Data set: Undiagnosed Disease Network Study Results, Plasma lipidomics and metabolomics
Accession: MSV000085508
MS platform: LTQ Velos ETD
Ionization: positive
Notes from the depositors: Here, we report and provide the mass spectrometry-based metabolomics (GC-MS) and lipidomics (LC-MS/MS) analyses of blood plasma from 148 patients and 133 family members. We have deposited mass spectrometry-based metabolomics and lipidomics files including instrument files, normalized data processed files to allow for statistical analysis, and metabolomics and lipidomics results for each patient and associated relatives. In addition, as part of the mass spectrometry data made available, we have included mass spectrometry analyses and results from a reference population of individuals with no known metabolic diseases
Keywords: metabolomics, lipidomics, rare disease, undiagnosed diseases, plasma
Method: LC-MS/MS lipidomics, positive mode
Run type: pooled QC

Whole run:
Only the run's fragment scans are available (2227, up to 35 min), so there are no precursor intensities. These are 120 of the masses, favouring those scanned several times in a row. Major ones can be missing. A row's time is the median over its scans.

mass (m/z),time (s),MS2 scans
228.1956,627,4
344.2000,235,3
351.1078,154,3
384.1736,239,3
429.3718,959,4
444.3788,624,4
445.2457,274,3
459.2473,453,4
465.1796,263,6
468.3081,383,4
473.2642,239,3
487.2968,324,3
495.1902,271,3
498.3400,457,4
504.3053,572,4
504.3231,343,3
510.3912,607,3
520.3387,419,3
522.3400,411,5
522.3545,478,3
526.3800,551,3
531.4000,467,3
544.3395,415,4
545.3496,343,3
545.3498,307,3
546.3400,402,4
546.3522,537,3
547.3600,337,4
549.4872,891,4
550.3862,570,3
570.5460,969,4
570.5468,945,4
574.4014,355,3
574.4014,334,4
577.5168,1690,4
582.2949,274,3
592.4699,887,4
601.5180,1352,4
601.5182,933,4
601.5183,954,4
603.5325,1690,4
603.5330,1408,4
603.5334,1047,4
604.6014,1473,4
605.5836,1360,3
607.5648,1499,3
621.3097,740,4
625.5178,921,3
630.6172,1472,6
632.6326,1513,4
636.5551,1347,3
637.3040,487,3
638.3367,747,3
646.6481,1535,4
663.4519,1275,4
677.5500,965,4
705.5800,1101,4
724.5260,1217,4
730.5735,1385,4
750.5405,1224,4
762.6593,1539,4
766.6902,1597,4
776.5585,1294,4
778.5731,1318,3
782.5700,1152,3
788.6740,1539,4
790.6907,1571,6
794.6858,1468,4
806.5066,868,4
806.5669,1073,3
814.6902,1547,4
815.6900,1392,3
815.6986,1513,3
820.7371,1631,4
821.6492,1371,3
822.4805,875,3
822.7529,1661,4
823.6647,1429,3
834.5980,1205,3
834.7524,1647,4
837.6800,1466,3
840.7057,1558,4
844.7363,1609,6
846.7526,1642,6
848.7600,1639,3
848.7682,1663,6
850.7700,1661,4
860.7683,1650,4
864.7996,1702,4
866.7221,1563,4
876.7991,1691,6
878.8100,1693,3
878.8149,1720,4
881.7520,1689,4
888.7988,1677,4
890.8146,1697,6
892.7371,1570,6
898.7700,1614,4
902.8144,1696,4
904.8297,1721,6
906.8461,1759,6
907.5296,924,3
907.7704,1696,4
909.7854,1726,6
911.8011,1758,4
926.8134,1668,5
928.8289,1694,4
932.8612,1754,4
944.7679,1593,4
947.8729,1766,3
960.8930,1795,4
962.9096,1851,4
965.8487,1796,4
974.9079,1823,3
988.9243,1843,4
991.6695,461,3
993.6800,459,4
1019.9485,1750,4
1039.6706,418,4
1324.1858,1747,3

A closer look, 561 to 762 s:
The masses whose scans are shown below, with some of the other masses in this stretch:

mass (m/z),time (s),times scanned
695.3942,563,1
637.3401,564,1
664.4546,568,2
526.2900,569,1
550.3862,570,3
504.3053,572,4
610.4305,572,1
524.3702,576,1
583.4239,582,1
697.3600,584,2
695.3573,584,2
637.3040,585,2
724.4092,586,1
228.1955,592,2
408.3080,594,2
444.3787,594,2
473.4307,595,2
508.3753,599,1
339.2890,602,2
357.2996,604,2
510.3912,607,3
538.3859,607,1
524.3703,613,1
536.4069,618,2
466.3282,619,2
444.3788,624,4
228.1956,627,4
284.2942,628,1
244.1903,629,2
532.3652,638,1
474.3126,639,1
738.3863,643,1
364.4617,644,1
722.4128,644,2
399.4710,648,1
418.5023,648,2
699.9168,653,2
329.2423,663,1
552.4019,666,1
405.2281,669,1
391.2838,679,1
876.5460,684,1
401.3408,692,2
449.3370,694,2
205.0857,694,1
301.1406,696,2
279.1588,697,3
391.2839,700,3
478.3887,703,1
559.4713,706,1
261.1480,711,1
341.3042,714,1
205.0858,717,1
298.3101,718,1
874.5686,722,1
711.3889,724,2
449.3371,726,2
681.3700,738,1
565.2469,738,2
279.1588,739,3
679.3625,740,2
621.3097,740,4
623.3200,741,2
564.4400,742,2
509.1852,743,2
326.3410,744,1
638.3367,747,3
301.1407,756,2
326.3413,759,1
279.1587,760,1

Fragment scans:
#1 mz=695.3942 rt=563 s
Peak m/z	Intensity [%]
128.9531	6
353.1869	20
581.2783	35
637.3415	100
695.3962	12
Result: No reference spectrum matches. Formula candidates: C32H59N2O14+ 0.23.

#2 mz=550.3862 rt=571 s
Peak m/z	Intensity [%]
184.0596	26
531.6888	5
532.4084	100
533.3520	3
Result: Best ion formula, uncertain: C28H57NO7P+. A better scan would help confirm this. Much of the strong signal is not assigned to this ion.

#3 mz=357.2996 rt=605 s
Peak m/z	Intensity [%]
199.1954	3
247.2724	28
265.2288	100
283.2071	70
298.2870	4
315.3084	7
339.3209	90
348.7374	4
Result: Ion formula C21H41O4+; adduct and structure open. A better scan would help confirm this. Much of the strong signal is not assigned to this ion.

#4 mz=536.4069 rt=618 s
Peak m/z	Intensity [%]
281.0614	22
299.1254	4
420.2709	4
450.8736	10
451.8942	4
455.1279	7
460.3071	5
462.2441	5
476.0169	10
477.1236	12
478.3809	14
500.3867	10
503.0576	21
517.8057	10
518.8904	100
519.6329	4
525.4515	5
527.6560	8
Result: Ion formula C28H59NO6P+; adduct and structure open. A better scan would help confirm this. Much of the strong signal is not assigned to this ion.

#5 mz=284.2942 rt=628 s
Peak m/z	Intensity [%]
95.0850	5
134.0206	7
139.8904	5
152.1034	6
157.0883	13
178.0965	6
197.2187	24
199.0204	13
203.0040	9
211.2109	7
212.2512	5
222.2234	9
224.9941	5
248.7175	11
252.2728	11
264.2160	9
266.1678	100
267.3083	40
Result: Best ion formula, uncertain: C18H38NO+. Much of the strong signal is not assigned to this ion.

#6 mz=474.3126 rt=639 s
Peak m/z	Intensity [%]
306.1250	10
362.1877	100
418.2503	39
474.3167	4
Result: Best ion formula, uncertain: C28H45NO3P+. (p = 0.72). Likely class: Benzene and substituted derivatives.
Peak assignments:
306.1250 C16H21NO3P+
362.1877 C20H29NO3P+
418.2503 C24H37NO3P+ (loss of C4H8)
474.3167 C28H45NO3P+ (precursor)
Chance of each structure for C28H44NO3P [M+H]+:
18% CC(C)(C)c1ccc(OP(N)(=O)Oc2ccc(C(C)(C)C)cc2C(C)(C)C)c(C(C)(C)C)c1 (in silico)
82% not listed

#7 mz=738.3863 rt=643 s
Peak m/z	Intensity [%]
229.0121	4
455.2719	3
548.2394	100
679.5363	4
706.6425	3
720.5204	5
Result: Tentatively Antioxidant TH-1790, Cc1cc(C(C)(C)C)c(O)c(C)c1Cn1c(=O)n(Cc2c(C)cc(C(C)(C)C)c(O)c2C)c(=O)n(Cc2c(C)cc(C(C)(C)C)c(O)c2C)c1=O (C42H57N3O6, [M+K]+). This ion alone may not settle the call. (p = 0.62).
Peak assignments:
548.2394 C30H39KNO6+

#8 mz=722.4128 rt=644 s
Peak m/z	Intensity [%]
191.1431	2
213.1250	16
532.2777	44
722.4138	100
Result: Elutes with scan 7, and the two masses fit one molecule, C42H57N3O6, as [M+K]+ there and [M+Na]+ here. Tentatively Antioxidant TH-1790, Cc1cc(C(C)(C)C)c(O)c(C)c1Cn1c(=O)n(Cc2c(C)cc(C(C)(C)C)c(O)c2C)c(=O)n(Cc2c(C)cc(C(C)(C)C)c(O)c2C)c1=O (C42H57N3O6, [M+Na]+). (p = 0.57).
Peak assignments:
191.1431 C13H19O+
213.1250 C13H18NaO+
532.2777 C29H39N3NaO5+
722.4138 C42H57N3NaO6+ (precursor)
Chance of each structure for C42H57N3O6 [M+Na]+:
57% Antioxidant TH-1790, Cc1cc(C(C)(C)C)c(O)c(C)c1Cn1c(=O)n(Cc2c(C)cc(C(C)(C)C)c(O)c2C)c(=O)n(Cc2c(C)cc(C(C)(C)C)c(O)c2C)c1=O
4% CCc1cc(Cn2c(=O)n(Cc3cc(CC)c(O)c(C(C)(C)C)c3)c(=O)n(Cc3cc(CC)c(O)c(C(C)(C)C)c3)c2=O)cc(C(C)(C)C)c1O
4% CC(C)c1cc(Cn2c(=O)n(Cc3cc(C(C)C)c(O)c(C(C)C)c3)c(=O)n(Cc3cc(C(C)C)c(O)c(C(C)C)c3)c2=O)cc(C(C)C)c1O
35% not listed

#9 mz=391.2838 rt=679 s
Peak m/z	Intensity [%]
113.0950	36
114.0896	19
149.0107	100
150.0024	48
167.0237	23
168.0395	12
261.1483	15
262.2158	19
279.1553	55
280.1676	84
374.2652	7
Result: Best ion formula, uncertain: C24H39O4+. Much of the strong signal is not assigned to this ion.

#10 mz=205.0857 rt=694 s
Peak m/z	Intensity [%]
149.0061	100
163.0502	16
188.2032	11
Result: Best ion formula, uncertain: C12H13O3+. A better scan would help confirm this. Much of the strong signal is not assigned to this ion.

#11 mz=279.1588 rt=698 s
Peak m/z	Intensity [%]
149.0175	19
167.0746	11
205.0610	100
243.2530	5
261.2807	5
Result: Ion formula C16H23O4+; adduct and structure open. A better scan would help confirm this. Much of the strong signal is not assigned to this ion.

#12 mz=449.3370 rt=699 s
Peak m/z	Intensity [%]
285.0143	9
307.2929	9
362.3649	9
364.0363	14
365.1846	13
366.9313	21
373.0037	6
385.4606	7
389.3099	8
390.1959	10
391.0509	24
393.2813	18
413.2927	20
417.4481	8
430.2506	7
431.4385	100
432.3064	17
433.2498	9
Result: Best ion formula, uncertain: C26H45N2O4+. A better scan would help confirm this. Much of the strong signal is not assigned to this ion.

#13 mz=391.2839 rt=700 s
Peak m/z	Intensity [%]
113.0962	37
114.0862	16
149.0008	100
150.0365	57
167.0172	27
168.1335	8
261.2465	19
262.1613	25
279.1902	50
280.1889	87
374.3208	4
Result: Best ion formula, uncertain: C24H39O4+. A better scan would help confirm this. Much of the strong signal is not assigned to this ion.

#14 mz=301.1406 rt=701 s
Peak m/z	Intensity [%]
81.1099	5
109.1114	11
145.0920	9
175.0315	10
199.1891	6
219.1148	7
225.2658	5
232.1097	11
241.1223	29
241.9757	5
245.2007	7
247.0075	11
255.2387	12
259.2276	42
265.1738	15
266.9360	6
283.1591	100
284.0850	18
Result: Best ion formula, uncertain: C16H22NaO4+. A better scan would help confirm this. Much of the strong signal is not assigned to this ion.

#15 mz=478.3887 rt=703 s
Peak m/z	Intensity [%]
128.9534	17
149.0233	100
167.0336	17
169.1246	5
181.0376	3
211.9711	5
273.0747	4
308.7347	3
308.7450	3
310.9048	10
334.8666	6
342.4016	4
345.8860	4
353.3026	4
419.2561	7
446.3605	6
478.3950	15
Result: Best ion formula, uncertain: C29H52NO4+. A better scan would help confirm this. (p = 0.82).
Peak assignments:
149.0233 C8H5O3+
167.0336 C8H7O4+

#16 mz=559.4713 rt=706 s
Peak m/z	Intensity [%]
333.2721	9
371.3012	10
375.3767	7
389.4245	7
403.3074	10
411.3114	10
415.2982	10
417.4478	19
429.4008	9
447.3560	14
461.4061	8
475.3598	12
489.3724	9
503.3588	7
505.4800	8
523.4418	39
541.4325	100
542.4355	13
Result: Best ion formula, uncertain: C36H63O4+. A better scan would help confirm this. Much of the strong signal is not assigned to this ion.

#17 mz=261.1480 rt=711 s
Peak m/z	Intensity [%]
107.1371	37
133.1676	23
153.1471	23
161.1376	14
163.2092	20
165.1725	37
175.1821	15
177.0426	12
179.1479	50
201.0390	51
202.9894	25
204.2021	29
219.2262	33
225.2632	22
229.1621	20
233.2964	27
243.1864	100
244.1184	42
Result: Ion formula C16H21O3+; adduct and structure open. A better scan would help confirm this. Much of the strong signal is not assigned to this ion.

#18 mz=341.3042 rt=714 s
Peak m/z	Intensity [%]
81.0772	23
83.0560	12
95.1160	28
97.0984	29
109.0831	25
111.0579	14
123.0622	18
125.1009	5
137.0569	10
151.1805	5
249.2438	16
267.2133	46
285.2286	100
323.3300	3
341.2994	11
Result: Ion formula C21H41O3+; adduct and structure open. A better scan would help confirm this. Much of the strong signal is not assigned to this ion.

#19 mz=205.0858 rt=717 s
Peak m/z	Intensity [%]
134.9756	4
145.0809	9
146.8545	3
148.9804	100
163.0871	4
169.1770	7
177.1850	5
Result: Best ion formula, uncertain: C12H13O3+. A better scan would help confirm this. Much of the strong signal is not assigned to this ion.

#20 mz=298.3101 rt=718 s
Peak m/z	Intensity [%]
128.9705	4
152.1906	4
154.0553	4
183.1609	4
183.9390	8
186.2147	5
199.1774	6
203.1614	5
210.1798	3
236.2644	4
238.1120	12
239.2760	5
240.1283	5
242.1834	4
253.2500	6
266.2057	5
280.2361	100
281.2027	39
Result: Best ion formula, uncertain: C19H40NO+. Much of the strong signal is not assigned to this ion.

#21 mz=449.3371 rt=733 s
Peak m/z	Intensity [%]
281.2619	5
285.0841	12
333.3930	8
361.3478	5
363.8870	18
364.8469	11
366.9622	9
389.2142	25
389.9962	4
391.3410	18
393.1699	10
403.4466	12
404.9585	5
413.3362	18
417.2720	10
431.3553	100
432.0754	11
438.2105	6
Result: Best ion formula, uncertain: C26H45N2O4+. A better scan would help confirm this. Much of the strong signal is not assigned to this ion.

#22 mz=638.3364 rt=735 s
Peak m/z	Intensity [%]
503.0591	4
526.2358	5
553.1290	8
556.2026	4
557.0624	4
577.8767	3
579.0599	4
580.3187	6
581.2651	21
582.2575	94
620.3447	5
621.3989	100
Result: Best ion formula, uncertain: C33H54NO7P2+. This ion alone may not settle the call. Much of the strong signal is not assigned to this ion.

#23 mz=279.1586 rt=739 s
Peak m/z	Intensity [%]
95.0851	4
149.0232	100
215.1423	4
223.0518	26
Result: [M+H]+ of C16H22O4; a weak lead is Dibutyl phthalate, CCCCOC(=O)c1ccccc1C(=O)OCCCC or something close to it. (p = 0.51). Likely class: Benzene and substituted derivatives.
Peak assignments:
95.0851 C7H11+
149.0232 C8H5O3+
215.1423 C15H19O+ (loss of CH2O2 + H2O)

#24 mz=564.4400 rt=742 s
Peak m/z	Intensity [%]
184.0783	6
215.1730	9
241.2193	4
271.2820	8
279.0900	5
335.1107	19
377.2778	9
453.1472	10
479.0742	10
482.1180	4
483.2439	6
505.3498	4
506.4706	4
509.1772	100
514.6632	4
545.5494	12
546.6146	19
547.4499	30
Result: Ion formula C30H63NO6P+; adduct and structure open. A better scan would help confirm this. Much of the strong signal is not assigned to this ion.

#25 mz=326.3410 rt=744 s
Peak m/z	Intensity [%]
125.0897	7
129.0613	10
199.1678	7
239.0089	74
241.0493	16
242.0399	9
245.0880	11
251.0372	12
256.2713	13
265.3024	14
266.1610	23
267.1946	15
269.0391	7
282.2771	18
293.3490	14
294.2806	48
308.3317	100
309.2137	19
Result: Best ion formula, uncertain: C21H44NO+.

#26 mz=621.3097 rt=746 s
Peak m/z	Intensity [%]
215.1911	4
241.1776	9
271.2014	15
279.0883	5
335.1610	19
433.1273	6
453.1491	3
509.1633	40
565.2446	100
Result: Ion formula C33H51O7P2+; adduct and structure open. A better scan would help confirm this.

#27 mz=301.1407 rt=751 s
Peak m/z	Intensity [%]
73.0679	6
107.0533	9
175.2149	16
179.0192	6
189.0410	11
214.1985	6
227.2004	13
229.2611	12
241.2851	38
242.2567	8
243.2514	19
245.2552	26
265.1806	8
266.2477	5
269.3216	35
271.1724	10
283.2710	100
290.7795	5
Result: Ion formula C16H22NaO4+; adduct and structure open. This ion alone may not settle the call. Much of the strong signal is not assigned to this ion.

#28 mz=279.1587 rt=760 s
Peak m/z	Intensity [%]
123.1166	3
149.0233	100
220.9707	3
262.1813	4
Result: Ion C16H23O4+, likely [M+H]+ of C16H22O4; structure open. (p = 0.97).
Peak assignments:
149.0233 C8H5O3+

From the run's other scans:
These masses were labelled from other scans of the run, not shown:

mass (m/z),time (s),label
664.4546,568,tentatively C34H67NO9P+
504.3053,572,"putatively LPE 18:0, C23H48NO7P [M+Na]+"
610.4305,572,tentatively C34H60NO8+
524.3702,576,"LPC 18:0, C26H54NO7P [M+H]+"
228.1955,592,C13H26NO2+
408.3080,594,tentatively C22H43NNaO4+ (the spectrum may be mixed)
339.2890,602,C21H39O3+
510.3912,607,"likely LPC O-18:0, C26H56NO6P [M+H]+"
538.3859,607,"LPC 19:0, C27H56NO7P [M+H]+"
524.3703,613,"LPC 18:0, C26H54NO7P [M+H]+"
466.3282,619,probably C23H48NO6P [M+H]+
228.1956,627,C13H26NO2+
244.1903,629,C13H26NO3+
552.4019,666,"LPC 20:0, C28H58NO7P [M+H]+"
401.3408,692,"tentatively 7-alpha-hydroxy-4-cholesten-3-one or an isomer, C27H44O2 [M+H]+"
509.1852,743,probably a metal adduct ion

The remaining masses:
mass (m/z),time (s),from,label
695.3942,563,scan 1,unknown
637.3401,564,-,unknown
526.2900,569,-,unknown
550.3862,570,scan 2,tentatively C28H57NO7P+ (the spectrum may be mixed)
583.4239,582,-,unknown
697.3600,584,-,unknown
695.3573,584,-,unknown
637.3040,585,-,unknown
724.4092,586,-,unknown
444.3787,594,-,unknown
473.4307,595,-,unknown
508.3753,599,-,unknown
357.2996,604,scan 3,probably C21H41O4+ (the spectrum may be mixed)
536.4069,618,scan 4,probably C28H59NO6P+ (the spectrum may be mixed)
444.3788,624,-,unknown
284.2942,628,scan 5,tentatively C18H38NO+ (the spectrum may be mixed)
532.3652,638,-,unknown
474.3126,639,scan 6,tentatively C28H45NO3P+
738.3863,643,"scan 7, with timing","probably [M+K]+ of the molecule that gives 722.4128 (tentatively Antioxidant TH-1790), usually a lab contaminant"
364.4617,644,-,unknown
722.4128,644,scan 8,"tentatively Antioxidant TH-1790, C42H57N3O6 [M+Na]+, usually a lab contaminant"
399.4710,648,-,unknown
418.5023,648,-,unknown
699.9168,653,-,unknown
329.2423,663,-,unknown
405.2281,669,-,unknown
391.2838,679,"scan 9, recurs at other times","tentatively C24H39O4+ (the spectrum may be mixed) (perhaps background, or a peak's tail)"
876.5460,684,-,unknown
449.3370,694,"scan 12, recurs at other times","tentatively C26H45N2O4+ (the spectrum may be mixed) (perhaps background, or a peak's tail)"
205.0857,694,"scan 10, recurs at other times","tentatively C12H13O3+ (the spectrum may be mixed) (perhaps background, or a peak's tail)"
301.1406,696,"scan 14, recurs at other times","tentatively C16H22NaO4+ (the spectrum may be mixed) (perhaps background, or a peak's tail)"
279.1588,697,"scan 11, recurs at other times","probably C16H23O4+ (the spectrum may be mixed) (perhaps background, or a peak's tail)"
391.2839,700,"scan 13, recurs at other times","tentatively C24H39O4+ (the spectrum may be mixed) (perhaps background, or a peak's tail)"
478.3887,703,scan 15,tentatively C29H52NO4+
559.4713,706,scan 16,tentatively C36H63O4+ (the spectrum may be mixed)
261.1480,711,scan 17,probably C16H21O3+ (the spectrum may be mixed)
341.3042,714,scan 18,probably C21H41O3+ (the spectrum may be mixed)
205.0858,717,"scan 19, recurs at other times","tentatively C12H13O3+ (the spectrum may be mixed) (perhaps background, or a peak's tail)"
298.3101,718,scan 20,tentatively C19H40NO+ (the spectrum may be mixed)
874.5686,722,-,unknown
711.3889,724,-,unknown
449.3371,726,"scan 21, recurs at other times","tentatively C26H45N2O4+ (the spectrum may be mixed) (perhaps background, or a peak's tail)"
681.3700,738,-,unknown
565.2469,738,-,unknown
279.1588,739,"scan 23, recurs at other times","tentatively Dibutyl phthalate or an isomer, C16H22O4 [M+H]+, usually a lab contaminant (perhaps background, or a peak's tail)"
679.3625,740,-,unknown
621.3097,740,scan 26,probably C33H51O7P2+
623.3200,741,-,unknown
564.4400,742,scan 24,probably C30H63NO6P+ (the spectrum may be mixed)
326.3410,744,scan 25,tentatively C21H44NO+
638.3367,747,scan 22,tentatively C33H54NO7P2+ (the spectrum may be mixed)
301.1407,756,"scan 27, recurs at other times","probably C16H22NaO4+ (the spectrum may be mixed) (perhaps background, or a peak's tail)"
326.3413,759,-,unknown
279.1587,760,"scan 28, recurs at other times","probably C16H22O4 [M+H]+ (perhaps background, or a peak's tail)"

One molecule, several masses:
- At 644 s, 2 masses probably come from one molecule, tentatively Antioxidant TH-1790 (C42H57N3O6), usually a lab contaminant: 722.4128 [M+Na]+ and 738.3863 [M+K]+.